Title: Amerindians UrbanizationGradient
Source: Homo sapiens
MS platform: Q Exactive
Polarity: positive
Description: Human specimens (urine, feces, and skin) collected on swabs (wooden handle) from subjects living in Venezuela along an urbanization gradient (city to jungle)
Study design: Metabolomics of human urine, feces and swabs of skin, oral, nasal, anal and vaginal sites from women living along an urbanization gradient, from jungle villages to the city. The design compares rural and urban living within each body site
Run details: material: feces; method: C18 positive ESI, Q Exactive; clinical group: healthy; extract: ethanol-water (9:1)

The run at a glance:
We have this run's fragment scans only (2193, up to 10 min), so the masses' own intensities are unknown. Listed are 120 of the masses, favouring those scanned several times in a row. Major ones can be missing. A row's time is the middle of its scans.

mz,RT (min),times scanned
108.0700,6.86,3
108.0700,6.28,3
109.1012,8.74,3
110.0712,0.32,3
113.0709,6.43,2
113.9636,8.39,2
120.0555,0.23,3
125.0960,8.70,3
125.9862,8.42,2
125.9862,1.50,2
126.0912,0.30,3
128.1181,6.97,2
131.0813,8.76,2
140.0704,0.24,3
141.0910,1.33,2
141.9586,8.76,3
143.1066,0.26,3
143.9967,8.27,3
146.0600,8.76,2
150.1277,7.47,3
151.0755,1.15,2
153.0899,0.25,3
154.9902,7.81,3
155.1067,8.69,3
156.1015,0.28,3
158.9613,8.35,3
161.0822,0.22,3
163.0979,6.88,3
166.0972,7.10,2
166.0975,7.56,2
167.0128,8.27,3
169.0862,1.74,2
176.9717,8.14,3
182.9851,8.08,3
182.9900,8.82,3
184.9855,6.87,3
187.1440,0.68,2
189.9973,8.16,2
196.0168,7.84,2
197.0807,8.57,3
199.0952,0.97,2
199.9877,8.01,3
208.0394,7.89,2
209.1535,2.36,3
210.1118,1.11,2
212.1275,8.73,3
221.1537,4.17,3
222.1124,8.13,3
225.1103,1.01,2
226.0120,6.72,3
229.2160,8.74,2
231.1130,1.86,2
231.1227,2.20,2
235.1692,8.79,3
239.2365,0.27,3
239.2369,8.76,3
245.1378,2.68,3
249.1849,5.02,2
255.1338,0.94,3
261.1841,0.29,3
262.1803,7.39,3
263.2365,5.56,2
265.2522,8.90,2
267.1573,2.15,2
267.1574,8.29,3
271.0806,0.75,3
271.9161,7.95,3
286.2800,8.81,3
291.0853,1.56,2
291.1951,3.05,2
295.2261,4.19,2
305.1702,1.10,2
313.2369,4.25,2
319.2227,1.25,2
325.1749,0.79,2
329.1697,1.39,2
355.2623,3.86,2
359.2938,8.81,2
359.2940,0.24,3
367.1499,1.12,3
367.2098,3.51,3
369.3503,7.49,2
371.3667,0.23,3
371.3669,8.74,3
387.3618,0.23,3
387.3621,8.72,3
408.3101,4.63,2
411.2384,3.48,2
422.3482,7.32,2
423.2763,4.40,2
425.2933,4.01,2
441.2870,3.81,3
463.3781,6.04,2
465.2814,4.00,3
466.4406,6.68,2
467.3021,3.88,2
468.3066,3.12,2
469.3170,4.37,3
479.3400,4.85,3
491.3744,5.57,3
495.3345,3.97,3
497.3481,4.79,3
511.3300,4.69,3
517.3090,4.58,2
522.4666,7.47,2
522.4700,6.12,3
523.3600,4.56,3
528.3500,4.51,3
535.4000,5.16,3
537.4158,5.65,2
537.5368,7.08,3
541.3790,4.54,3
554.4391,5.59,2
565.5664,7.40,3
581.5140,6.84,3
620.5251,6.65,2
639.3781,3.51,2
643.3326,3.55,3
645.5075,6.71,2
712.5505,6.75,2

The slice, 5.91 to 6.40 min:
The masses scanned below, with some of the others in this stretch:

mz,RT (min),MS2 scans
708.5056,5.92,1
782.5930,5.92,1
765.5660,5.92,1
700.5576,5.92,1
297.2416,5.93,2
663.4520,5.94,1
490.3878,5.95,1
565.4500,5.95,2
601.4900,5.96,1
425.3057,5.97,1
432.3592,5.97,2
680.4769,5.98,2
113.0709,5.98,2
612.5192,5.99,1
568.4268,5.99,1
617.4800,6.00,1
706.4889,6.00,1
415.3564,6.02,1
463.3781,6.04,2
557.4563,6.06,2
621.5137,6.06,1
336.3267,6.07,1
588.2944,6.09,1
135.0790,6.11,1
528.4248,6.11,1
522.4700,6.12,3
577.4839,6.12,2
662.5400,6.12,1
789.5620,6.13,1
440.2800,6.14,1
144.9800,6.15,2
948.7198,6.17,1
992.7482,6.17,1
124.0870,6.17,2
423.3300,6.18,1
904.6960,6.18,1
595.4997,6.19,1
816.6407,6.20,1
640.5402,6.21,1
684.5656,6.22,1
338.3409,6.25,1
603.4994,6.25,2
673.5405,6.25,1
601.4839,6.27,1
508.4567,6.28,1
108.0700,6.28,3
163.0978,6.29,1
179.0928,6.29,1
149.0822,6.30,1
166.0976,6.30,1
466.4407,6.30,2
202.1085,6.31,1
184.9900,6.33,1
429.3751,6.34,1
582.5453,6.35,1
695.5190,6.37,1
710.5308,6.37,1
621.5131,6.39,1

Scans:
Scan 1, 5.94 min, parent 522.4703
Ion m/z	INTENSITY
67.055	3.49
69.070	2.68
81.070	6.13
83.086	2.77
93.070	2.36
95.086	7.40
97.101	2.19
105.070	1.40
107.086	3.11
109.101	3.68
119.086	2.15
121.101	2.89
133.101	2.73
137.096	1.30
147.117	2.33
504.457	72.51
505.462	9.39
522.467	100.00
Ranked ion formulas (unconfirmed): C36H60NO+, score 0.78. Top candidate: [M+H]+ of C36H59NO. Assuming C36H60NO+: peaks explained: 504.457 C36H58N+, 109.101 C8H13+, 107.086 C8H11+, 95.086 C7H11+, 81.070 C6H9+, 67.055 C5H7+. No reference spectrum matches.

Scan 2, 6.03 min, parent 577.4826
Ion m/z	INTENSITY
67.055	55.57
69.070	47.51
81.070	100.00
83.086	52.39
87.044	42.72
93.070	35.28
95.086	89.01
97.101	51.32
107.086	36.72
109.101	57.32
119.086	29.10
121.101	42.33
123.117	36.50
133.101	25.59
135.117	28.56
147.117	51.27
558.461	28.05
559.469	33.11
Tentative composition C36H65O5+. This scan alone may not settle the call.
Peak formulas, by exact mass: m/z 559.469 C36H63O4+; m/z 558.461 C36H62O4+•; m/z 147.117 C11H15+; m/z 123.117 C9H15+; m/z 119.086 C9H11+; m/z 109.101 C8H13+; m/z 107.086 C8H11+; m/z 97.101 C7H13+; m/z 95.086 C7H11+; m/z 93.070 C7H9+; m/z 87.044 C4H7O2+; m/z 83.086 C6H11+; m/z 81.070 C6H9+; m/z 69.070 C5H9+; m/z 67.055 C5H7+

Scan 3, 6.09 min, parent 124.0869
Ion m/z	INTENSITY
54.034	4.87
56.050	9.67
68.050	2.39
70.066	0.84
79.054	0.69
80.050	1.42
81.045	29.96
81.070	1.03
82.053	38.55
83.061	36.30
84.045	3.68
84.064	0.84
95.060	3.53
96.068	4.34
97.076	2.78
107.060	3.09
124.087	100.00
Ion formula C6H10N3+; adduct and structure open.
Peak formulas, by exact mass: m/z 124.087 C6H10N3+ (precursor); m/z 107.060 C6H7N2+; m/z 97.076 C5H9N2+; m/z 95.060 C5H7N2+; m/z 83.061 C4H7N2+; m/z 81.045 C4H5N2+; m/z 68.050 C4H6N+; m/z 56.050 C3H6N+; m/z 54.034 C3H4N+

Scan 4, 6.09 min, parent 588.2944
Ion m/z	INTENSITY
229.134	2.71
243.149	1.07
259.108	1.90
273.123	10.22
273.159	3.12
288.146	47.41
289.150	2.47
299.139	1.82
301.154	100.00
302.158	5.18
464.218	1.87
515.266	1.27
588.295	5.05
No confident formula. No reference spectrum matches.

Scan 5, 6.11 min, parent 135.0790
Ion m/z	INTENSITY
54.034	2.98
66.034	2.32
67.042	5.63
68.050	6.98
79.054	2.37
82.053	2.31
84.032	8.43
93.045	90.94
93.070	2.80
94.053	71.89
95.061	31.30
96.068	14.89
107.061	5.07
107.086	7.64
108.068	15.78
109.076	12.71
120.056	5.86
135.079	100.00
Precursor loses HCN to 108.068. Small ions: 107.086 C8H11+, 95.061 C5H7N2+, 93.045 C5H5N2+, 68.050 C4H6N+. No confident formula. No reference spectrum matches.

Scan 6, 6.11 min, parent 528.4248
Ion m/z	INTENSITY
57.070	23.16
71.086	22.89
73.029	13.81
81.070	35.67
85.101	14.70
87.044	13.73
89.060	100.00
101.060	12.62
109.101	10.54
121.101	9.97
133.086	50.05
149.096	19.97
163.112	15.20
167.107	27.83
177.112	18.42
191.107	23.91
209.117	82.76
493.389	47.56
Likely formula C30H54O6 ([M+NH4]+, ion C30H58NO6+).
Peak formulas, by exact mass: m/z 493.389 C30H53O5+; m/z 209.117 C12H17O3+; m/z 191.107 C12H15O2+; m/z 167.107 C10H15O2+; m/z 163.112 C11H15O+; m/z 149.096 C10H13O+; m/z 109.101 C8H13+; m/z 101.060 C5H9O2+; m/z 87.044 C4H7O2+; m/z 85.101 C6H13+; m/z 81.070 C6H9+; m/z 73.029 C3H5O2+; m/z 71.086 C5H11+; m/z 57.070 C4H9+

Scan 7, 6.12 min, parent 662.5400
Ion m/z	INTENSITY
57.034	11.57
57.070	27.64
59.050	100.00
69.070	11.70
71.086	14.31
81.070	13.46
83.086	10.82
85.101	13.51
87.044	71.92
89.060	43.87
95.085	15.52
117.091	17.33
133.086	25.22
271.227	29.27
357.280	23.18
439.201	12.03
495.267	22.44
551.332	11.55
Small ions: 95.085 C7H11+, 89.060 C4H9O2+, 87.044 C4H7O2+, 85.101 C6H13+, 83.086 C6H11+, 81.070 C6H9+, 71.086 C5H11+, 69.070 C5H9+, 59.050 C3H7O+, 57.070 C4H9+, 57.034 C3H5O+. Commonly read as 89.060 (polyethylene glycol unit), though other structures fit. No confident formula. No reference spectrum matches.

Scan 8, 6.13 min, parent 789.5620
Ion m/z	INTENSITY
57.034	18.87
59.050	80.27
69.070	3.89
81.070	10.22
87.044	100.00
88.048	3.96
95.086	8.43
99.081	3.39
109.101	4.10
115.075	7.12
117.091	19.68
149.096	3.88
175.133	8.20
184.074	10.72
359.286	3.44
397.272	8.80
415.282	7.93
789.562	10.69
Likely formula C48H78O7 ([M+Na]+, ion C48H78NaO7+). Another ion of the same compound would help confirm this.
Peak formulas, by exact mass: m/z 789.562 C48H78NaO7+ (precursor); m/z 175.133 C9H19O3+; m/z 117.091 C6H13O2+; m/z 115.075 C6H11O2+; m/z 109.101 C8H13+; m/z 95.086 C7H11+; m/z 87.044 C4H7O2+; m/z 81.070 C6H9+; m/z 59.050 C3H7O+; m/z 57.034 C3H5O+

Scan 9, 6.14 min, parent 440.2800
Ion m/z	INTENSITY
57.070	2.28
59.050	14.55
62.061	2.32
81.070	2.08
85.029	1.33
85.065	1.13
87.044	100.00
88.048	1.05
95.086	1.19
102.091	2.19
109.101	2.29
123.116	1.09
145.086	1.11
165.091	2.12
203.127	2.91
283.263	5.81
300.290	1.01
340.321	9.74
Tentative composition C22H43NNaO4S+. Another ion of the same compound would help confirm this.
Peak formulas, by exact mass: m/z 340.321 C21H42NO2+; m/z 283.263 C18H35O2+; m/z 87.044 C4H7O2+; m/z 59.050 C3H7O+

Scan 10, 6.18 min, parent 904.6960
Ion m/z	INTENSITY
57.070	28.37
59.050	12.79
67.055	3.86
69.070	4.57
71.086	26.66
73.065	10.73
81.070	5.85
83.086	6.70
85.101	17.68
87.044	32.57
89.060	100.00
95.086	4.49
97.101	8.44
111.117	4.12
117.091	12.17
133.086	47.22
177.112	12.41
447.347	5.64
Likely formula C46H94O15 ([M+NH4]+, ion C46H98NO15+). Likely class: Organooxygen compounds.
Chance of each structure for C46H94O15 [M+NH4]+: CCCCCCCCCCCCCCCCCCOCCOCCOCCOCCOCCOCCOCCOCCOCCOCCOCCOCCOCCOCCO, p=0.49; not listed, p=0.51
Peak formulas, by exact mass: m/z 447.347 C28H47O4+; m/z 177.112 C8H17O4+; m/z 117.091 C6H13O2+; m/z 111.117 C8H15+; m/z 97.101 C7H13+; m/z 95.086 C7H11+; m/z 89.060 C4H9O2+; m/z 87.044 C4H7O2+; m/z 85.101 C6H13+; m/z 83.086 C6H11+; m/z 81.070 C6H9+; m/z 73.065 C4H9O+; m/z 71.086 C5H11+; m/z 69.070 C5H9+; m/z 59.050 C3H7O+; m/z 57.070 C4H9+

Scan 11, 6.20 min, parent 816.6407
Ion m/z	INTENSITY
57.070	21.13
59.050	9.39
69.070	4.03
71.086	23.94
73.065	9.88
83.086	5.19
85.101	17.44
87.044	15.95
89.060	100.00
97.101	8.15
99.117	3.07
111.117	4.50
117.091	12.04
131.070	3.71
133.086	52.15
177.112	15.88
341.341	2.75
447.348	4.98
Likely formula C42H86O13 ([M+NH4]+, ion C42H90NO13+). Likely class: Organooxygen compounds.
Chance of each structure for C42H86O13 [M+NH4]+: CCCCCCCCCCCCCCCCCCOCCOCCOCCOCCOCCOCCOCCOCCOCCOCCOCCOCCO, p=0.49; not listed, p=0.51
Peak formulas, by exact mass: m/z 447.348 C28H47O4+; m/z 177.112 C8H17O4+; m/z 117.091 C6H13O2+; m/z 111.117 C8H15+; m/z 97.101 C7H13+; m/z 89.060 C4H9O2+; m/z 87.044 C4H7O2+; m/z 85.101 C6H13+; m/z 83.086 C6H11+; m/z 73.065 C4H9O+; m/z 71.086 C5H11+; m/z 69.070 C5H9+; m/z 59.050 C3H7O+; m/z 57.070 C4H9+

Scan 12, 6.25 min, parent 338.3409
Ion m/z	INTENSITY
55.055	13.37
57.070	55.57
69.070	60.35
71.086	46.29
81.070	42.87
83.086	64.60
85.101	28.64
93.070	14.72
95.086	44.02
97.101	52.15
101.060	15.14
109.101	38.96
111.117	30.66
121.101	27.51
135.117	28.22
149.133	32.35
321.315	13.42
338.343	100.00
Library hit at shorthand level: FA 22:1 amide | C22H43NO | [M+H]+. The chain is known only by its carbons and double bonds. Belongs to fatty acid amide.
Peak formulas, by exact mass: m/z 338.343 C22H44NO+ (precursor); m/z 149.133 C11H17+; m/z 111.117 C8H15+; m/z 109.101 C8H13+; m/z 97.101 C7H13+; m/z 95.086 C7H11+; m/z 93.070 C7H9+; m/z 85.101 C6H13+; m/z 83.086 C6H11+; m/z 81.070 C6H9+; m/z 71.086 C5H11+; m/z 69.070 C5H9+; m/z 57.070 C4H9+; m/z 55.055 C4H7+

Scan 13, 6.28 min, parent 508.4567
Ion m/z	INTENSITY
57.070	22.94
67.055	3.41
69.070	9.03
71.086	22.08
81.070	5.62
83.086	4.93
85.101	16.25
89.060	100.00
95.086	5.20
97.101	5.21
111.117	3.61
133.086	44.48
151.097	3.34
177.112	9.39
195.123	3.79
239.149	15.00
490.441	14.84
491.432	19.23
Likely formula C28H58O6 ([M+NH4]+, ion C28H62NO6+). Likely class: Organooxygen compounds.
Chance of each structure for C28H58O6 [M+NH4]+: 2-[2-[2-[2-(2-octadecoxyethoxy)ethoxy]ethoxy]ethoxy]ethanol, CCCCCCCCCCCCCCCCCCOCCOCCOCCOCCOCCO, p=0.49; not listed, p=0.51
Peak formulas, by exact mass: m/z 491.432 C28H59O6+; m/z 239.149 C10H23O6+; m/z 97.101 C7H13+; m/z 95.086 C7H11+; m/z 85.101 C6H13+; m/z 83.086 C6H11+; m/z 81.070 C6H9+; m/z 71.086 C5H11+; m/z 69.070 C5H9+; m/z 57.070 C4H9+

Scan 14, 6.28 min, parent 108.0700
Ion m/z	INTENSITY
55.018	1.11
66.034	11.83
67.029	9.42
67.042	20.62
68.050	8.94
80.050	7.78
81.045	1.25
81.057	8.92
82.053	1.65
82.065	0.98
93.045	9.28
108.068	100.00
Small ions: 93.045 C5H5N2+, 81.045 C4H5N2+, 80.050 C5H6N+, 68.050 C4H6N+, 67.029 C3H3N2+, 66.034 C4H4N+. No confident formula. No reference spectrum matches.

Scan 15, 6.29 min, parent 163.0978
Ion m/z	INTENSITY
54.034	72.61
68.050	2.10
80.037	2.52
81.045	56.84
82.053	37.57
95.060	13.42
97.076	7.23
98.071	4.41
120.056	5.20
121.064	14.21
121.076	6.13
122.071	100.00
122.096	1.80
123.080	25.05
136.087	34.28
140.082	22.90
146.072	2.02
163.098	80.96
Ion formula C8H11N4+; adduct and structure open.
Peak formulas, by exact mass: m/z 163.098 C8H11N4+ (precursor); m/z 136.087 C7H10N3+; m/z 123.080 C6H9N3+•; m/z 122.071 C6H8N3+; m/z 121.076 C7H9N2+; m/z 121.064 C6H7N3+•; m/z 120.056 C6H6N3+; m/z 98.071 C4H8N3+; m/z 97.076 C5H9N2+; m/z 95.060 C5H7N2+; m/z 81.045 C4H5N2+; m/z 54.034 C3H4N+

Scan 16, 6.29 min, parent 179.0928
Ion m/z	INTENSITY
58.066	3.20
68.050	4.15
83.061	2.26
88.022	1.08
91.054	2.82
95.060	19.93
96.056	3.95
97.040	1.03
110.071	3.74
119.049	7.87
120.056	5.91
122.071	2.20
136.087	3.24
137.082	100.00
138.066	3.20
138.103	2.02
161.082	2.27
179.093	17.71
Ion formula C8H11N4O+; adduct and structure open.
Peak formulas, by exact mass: m/z 179.093 C8H11N4O+ (precursor); m/z 137.082 C6H9N4+; m/z 120.056 C6H6N3+; m/z 95.060 C5H7N2+; m/z 68.050 C4H6N+

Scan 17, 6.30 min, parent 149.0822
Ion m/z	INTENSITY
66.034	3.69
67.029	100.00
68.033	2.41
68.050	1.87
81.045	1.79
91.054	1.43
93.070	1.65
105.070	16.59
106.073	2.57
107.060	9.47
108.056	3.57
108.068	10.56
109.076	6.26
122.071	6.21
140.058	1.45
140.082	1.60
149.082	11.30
Ion formula C7H9N4+; adduct and structure open.
Peak formulas, by exact mass: m/z 149.082 C7H9N4+ (precursor); m/z 122.071 C6H8N3+; m/z 109.076 C6H9N2+; m/z 108.068 C6H8N2+•; m/z 107.060 C6H7N2+; m/z 67.029 C3H3N2+

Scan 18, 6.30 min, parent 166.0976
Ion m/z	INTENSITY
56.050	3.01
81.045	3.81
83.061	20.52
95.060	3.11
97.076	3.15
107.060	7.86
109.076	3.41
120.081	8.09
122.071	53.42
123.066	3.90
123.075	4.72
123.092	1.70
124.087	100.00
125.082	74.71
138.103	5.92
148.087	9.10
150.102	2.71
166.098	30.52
Likely formula C8H11N3O ([M+H]+, ion C8H12N3O+).
Chance of each structure for C8H11N3O [M+H]+: N-[(2-methylpyrimidin-4-yl)methyl]acetamide, CC(=O)NCc1ccnc(C)n1, p=0.05; CC(=O)Cc1cnc(C)nc1N (in silico), p=0.05; Cc1ncc(CCC=O)c(N)n1 (in silico), p=0.03; not listed, p=0.87
Peak formulas, by exact mass: m/z 166.098 C8H12N3O+ (precursor); m/z 148.087 C8H10N3+; m/z 138.103 C7H12N3+; m/z 124.087 C6H10N3+; m/z 122.071 C6H8N3+; m/z 107.060 C6H7N2+; m/z 83.061 C4H7N2+

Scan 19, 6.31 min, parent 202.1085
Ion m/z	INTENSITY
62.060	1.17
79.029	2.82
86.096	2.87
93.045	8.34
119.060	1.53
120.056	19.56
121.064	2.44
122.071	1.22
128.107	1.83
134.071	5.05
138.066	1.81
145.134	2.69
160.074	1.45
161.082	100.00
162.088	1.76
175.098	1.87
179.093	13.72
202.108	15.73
Ion formula C10H12N5+; adduct and structure open.
Peak formulas, by exact mass: m/z 202.108 C10H12N5+ (precursor); m/z 161.082 C8H9N4+; m/z 134.071 C7H8N3+; m/z 120.056 C6H6N3+; m/z 93.045 C5H5N2+

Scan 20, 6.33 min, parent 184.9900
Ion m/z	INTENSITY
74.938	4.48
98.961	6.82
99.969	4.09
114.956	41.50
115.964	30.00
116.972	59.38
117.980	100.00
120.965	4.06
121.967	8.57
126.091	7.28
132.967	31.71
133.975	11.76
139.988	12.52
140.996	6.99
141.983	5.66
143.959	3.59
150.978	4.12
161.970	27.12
Likely inorganic or metal-containing ion.

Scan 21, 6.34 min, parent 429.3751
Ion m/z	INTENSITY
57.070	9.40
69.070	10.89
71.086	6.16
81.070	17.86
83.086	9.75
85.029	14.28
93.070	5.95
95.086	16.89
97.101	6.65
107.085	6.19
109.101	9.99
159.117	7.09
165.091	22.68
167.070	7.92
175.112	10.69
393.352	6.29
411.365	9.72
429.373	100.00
[M+H]+ of C29H48O2; a weak lead is CCC(CCC(C)C1CCC2C3C(=O)C=C4CC(O)CCC4(C)C3CCC12C)C(C)C or something close to it. Likely class: Steroids and steroid derivatives.
Chance of each structure for C29H48O2 [M+H]+: CCC(CCC(C)C1CCC2C3C(=O)C=C4CC(O)CCC4(C)C3CCC12C)C(C)C, p=0.39; Stigmastane-3,6-dione, CCC(CCC(C)C1CCC2C3CC(=O)C4CC(=O)CCC4(C)C3CCC12C)C(C)C, p=0.08; CCC(CCC(C)C1CCC2C3C(C=O)=C4CC(O)CCC4(C)C3CCC12C)C(C)C, p=0.04; CCC(CCC(C)C1CCC2C3C(=O)C(=O)C4CCCCC4(C)C3CCC12C)C(C)C, p=0.03; not listed, p=0.46
Peak formulas, by exact mass: m/z 429.373 C29H49O2+ (precursor); m/z 411.365 C29H47O+; m/z 393.352 C29H45+; m/z 175.112 C12H15O+; m/z 165.091 C10H13O2+; m/z 159.117 C12H15+; m/z 109.101 C8H13+; m/z 107.085 C8H11+; m/z 97.101 C7H13+; m/z 95.086 C7H11+; m/z 93.070 C7H9+; m/z 85.029 C4H5O2+; m/z 83.086 C6H11+; m/z 81.070 C6H9+; m/z 71.086 C5H11+; m/z 69.070 C5H9+; m/z 57.070 C4H9+

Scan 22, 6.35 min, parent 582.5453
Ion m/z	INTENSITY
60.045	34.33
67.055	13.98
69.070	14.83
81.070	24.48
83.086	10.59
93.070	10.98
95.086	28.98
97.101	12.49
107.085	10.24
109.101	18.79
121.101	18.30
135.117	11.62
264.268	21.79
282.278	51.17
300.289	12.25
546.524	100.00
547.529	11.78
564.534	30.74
Likely the lipid Cer 36:1;O3 (C36H71NO4, [M+H]+).
Peak formulas, by exact mass: m/z 564.534 C36H70NO3+; m/z 546.524 C36H68NO2+; m/z 300.289 C18H38NO2+; m/z 282.278 C18H36NO+; m/z 264.268 C18H34N+; m/z 109.101 C8H13+; m/z 107.085 C8H11+; m/z 97.101 C7H13+; m/z 95.086 C7H11+; m/z 93.070 C7H9+; m/z 83.086 C6H11+; m/z 81.070 C6H9+; m/z 69.070 C5H9+; m/z 67.055 C5H7+; m/z 60.045 C2H6NO+

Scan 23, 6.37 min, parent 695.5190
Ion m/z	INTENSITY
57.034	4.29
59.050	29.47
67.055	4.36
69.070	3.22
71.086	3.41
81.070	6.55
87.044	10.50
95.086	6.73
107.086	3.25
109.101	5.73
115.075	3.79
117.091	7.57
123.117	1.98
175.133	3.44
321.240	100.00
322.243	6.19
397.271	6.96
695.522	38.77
Tentative composition C42H72NaO6+. Another ion of the same compound would help confirm this.
Peak formulas, by exact mass: m/z 695.522 C42H72NaO6+ (precursor); m/z 397.271 C24H38NaO3+; m/z 321.240 C18H34NaO3+; m/z 117.091 C6H13O2+; m/z 109.101 C8H13+; m/z 95.086 C7H11+; m/z 87.044 C4H7O2+; m/z 81.070 C6H9+; m/z 67.055 C5H7+; m/z 59.050 C3H7O+; m/z 57.034 C3H5O+

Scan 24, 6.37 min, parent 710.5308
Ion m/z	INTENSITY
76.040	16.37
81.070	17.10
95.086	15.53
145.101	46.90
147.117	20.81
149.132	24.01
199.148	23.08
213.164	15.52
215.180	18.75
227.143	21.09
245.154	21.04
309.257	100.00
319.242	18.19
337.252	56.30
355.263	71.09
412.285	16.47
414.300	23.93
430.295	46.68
Likely formula C44H71NO6 ([M+H]+, ion C44H72NO6+). Likely class: Steroids and steroid derivatives.
Chance of each structure for C44H71NO6 [M+H]+: CCCCCC=CCC=CCCCCCCCC(=O)OC1CCC2(C)C(CCC3C2CC(=O)C2(C)C(C(C)CCC(=O)NCC(=O)O)CCC32)C1 (in silico), p=0.20; not listed, p=0.80
Peak formulas, by exact mass: m/z 430.295 C26H40NO4+; m/z 414.300 C26H40NO3+; m/z 412.285 C26H38NO3+; m/z 355.263 C24H35O2+; m/z 337.252 C24H33O+; m/z 319.242 C24H31+; m/z 309.257 C23H33+; m/z 245.154 C16H21O2+; m/z 227.143 C16H19O+; m/z 215.180 C16H23+; m/z 213.164 C16H21+; m/z 199.148 C15H19+; m/z 149.132 C11H17+; m/z 147.117 C11H15+; m/z 145.101 C11H13+; m/z 95.086 C7H11+; m/z 81.070 C6H9+; m/z 76.040 C2H6NO2+

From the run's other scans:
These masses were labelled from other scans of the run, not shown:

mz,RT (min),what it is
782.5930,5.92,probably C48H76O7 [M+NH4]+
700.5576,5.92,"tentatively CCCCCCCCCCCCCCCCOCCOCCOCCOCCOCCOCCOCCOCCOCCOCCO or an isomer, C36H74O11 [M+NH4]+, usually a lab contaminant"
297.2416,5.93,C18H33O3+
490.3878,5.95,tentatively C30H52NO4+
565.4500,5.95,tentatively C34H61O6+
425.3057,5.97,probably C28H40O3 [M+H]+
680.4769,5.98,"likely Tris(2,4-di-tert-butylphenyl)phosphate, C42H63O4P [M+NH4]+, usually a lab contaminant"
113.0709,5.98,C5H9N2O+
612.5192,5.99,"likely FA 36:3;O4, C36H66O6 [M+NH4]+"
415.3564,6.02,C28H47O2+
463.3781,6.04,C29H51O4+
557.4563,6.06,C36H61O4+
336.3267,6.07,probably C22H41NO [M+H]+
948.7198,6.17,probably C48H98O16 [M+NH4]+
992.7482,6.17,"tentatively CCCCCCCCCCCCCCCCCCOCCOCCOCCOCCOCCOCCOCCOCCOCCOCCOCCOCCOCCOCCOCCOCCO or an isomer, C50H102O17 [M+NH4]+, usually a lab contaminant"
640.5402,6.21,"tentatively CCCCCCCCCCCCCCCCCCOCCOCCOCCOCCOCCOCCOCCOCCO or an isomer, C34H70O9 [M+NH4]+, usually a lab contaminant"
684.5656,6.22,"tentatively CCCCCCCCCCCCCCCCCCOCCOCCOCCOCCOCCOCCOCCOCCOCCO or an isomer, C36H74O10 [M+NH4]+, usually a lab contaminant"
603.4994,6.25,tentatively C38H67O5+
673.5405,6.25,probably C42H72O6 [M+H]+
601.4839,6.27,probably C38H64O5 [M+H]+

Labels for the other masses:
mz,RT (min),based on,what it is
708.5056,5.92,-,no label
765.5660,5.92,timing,probably [M+H]+ of the molecule that gives 782.5930 (C48H76O7)
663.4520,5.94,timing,"probably [M+H]+ of the molecule that gives 680.4769 (likely Tris(2,4-di-tert-butylphenyl)phosphate), usually a lab contaminant"
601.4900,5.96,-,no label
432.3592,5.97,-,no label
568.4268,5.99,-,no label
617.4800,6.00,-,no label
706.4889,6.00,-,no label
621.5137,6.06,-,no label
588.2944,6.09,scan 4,no label
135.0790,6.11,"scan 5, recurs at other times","no label (perhaps background, or a peak's tail)"
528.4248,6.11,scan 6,probably C30H54O6 [M+NH4]+
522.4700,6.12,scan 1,no label
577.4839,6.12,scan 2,tentatively C36H65O5+
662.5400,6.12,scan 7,no label
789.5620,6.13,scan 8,probably C48H78O7 [M+Na]+
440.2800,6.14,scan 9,tentatively C22H43NNaO4S+
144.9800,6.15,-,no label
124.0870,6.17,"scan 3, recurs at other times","C6H10N3+ (perhaps background, or a peak's tail)"
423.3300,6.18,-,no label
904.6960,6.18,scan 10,probably C46H94O15 [M+NH4]+
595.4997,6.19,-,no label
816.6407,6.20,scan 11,probably C42H86O13 [M+NH4]+
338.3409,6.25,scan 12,"putatively FA 22:1 amide, C22H43NO [M+H]+, usually a lab contaminant"
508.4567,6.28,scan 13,probably C28H58O6 [M+NH4]+
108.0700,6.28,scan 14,no label
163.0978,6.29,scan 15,C8H11N4+
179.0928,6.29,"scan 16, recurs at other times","C8H11N4O+ (perhaps background, or a peak's tail)"
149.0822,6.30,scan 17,C7H9N4+
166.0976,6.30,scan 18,probably C8H11N3O [M+H]+
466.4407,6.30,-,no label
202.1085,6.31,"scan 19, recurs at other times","C10H12N5+ (perhaps background, or a peak's tail)"
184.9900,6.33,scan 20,probably an inorganic or metal-containing ion
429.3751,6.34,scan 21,"tentatively CCC(CCC(C)C1CCC2C3C(=O)C=C4CC(O)CCC4(C)C3CCC12C)C(C)C or an isomer, C29H48O2 [M+H]+"
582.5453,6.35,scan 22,"likely Cer 36:1;O3, C36H71NO4 [M+H]+"
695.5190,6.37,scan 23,tentatively C42H72NaO6+
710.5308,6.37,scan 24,probably C44H71NO6 [M+H]+
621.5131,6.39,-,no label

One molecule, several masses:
- At 5.92 min, 2 masses probably come from one molecule, C48H76O7: 782.5930 [M+NH4]+ and 765.5660 [M+H]+.
- At 5.98 min, 2 masses probably come from one molecule, likely Tris(2,4-di-tert-butylphenyl)phosphate (C42H63O4P), usually a lab contaminant: 680.4769 [M+NH4]+ and 663.4520 [M+H]+.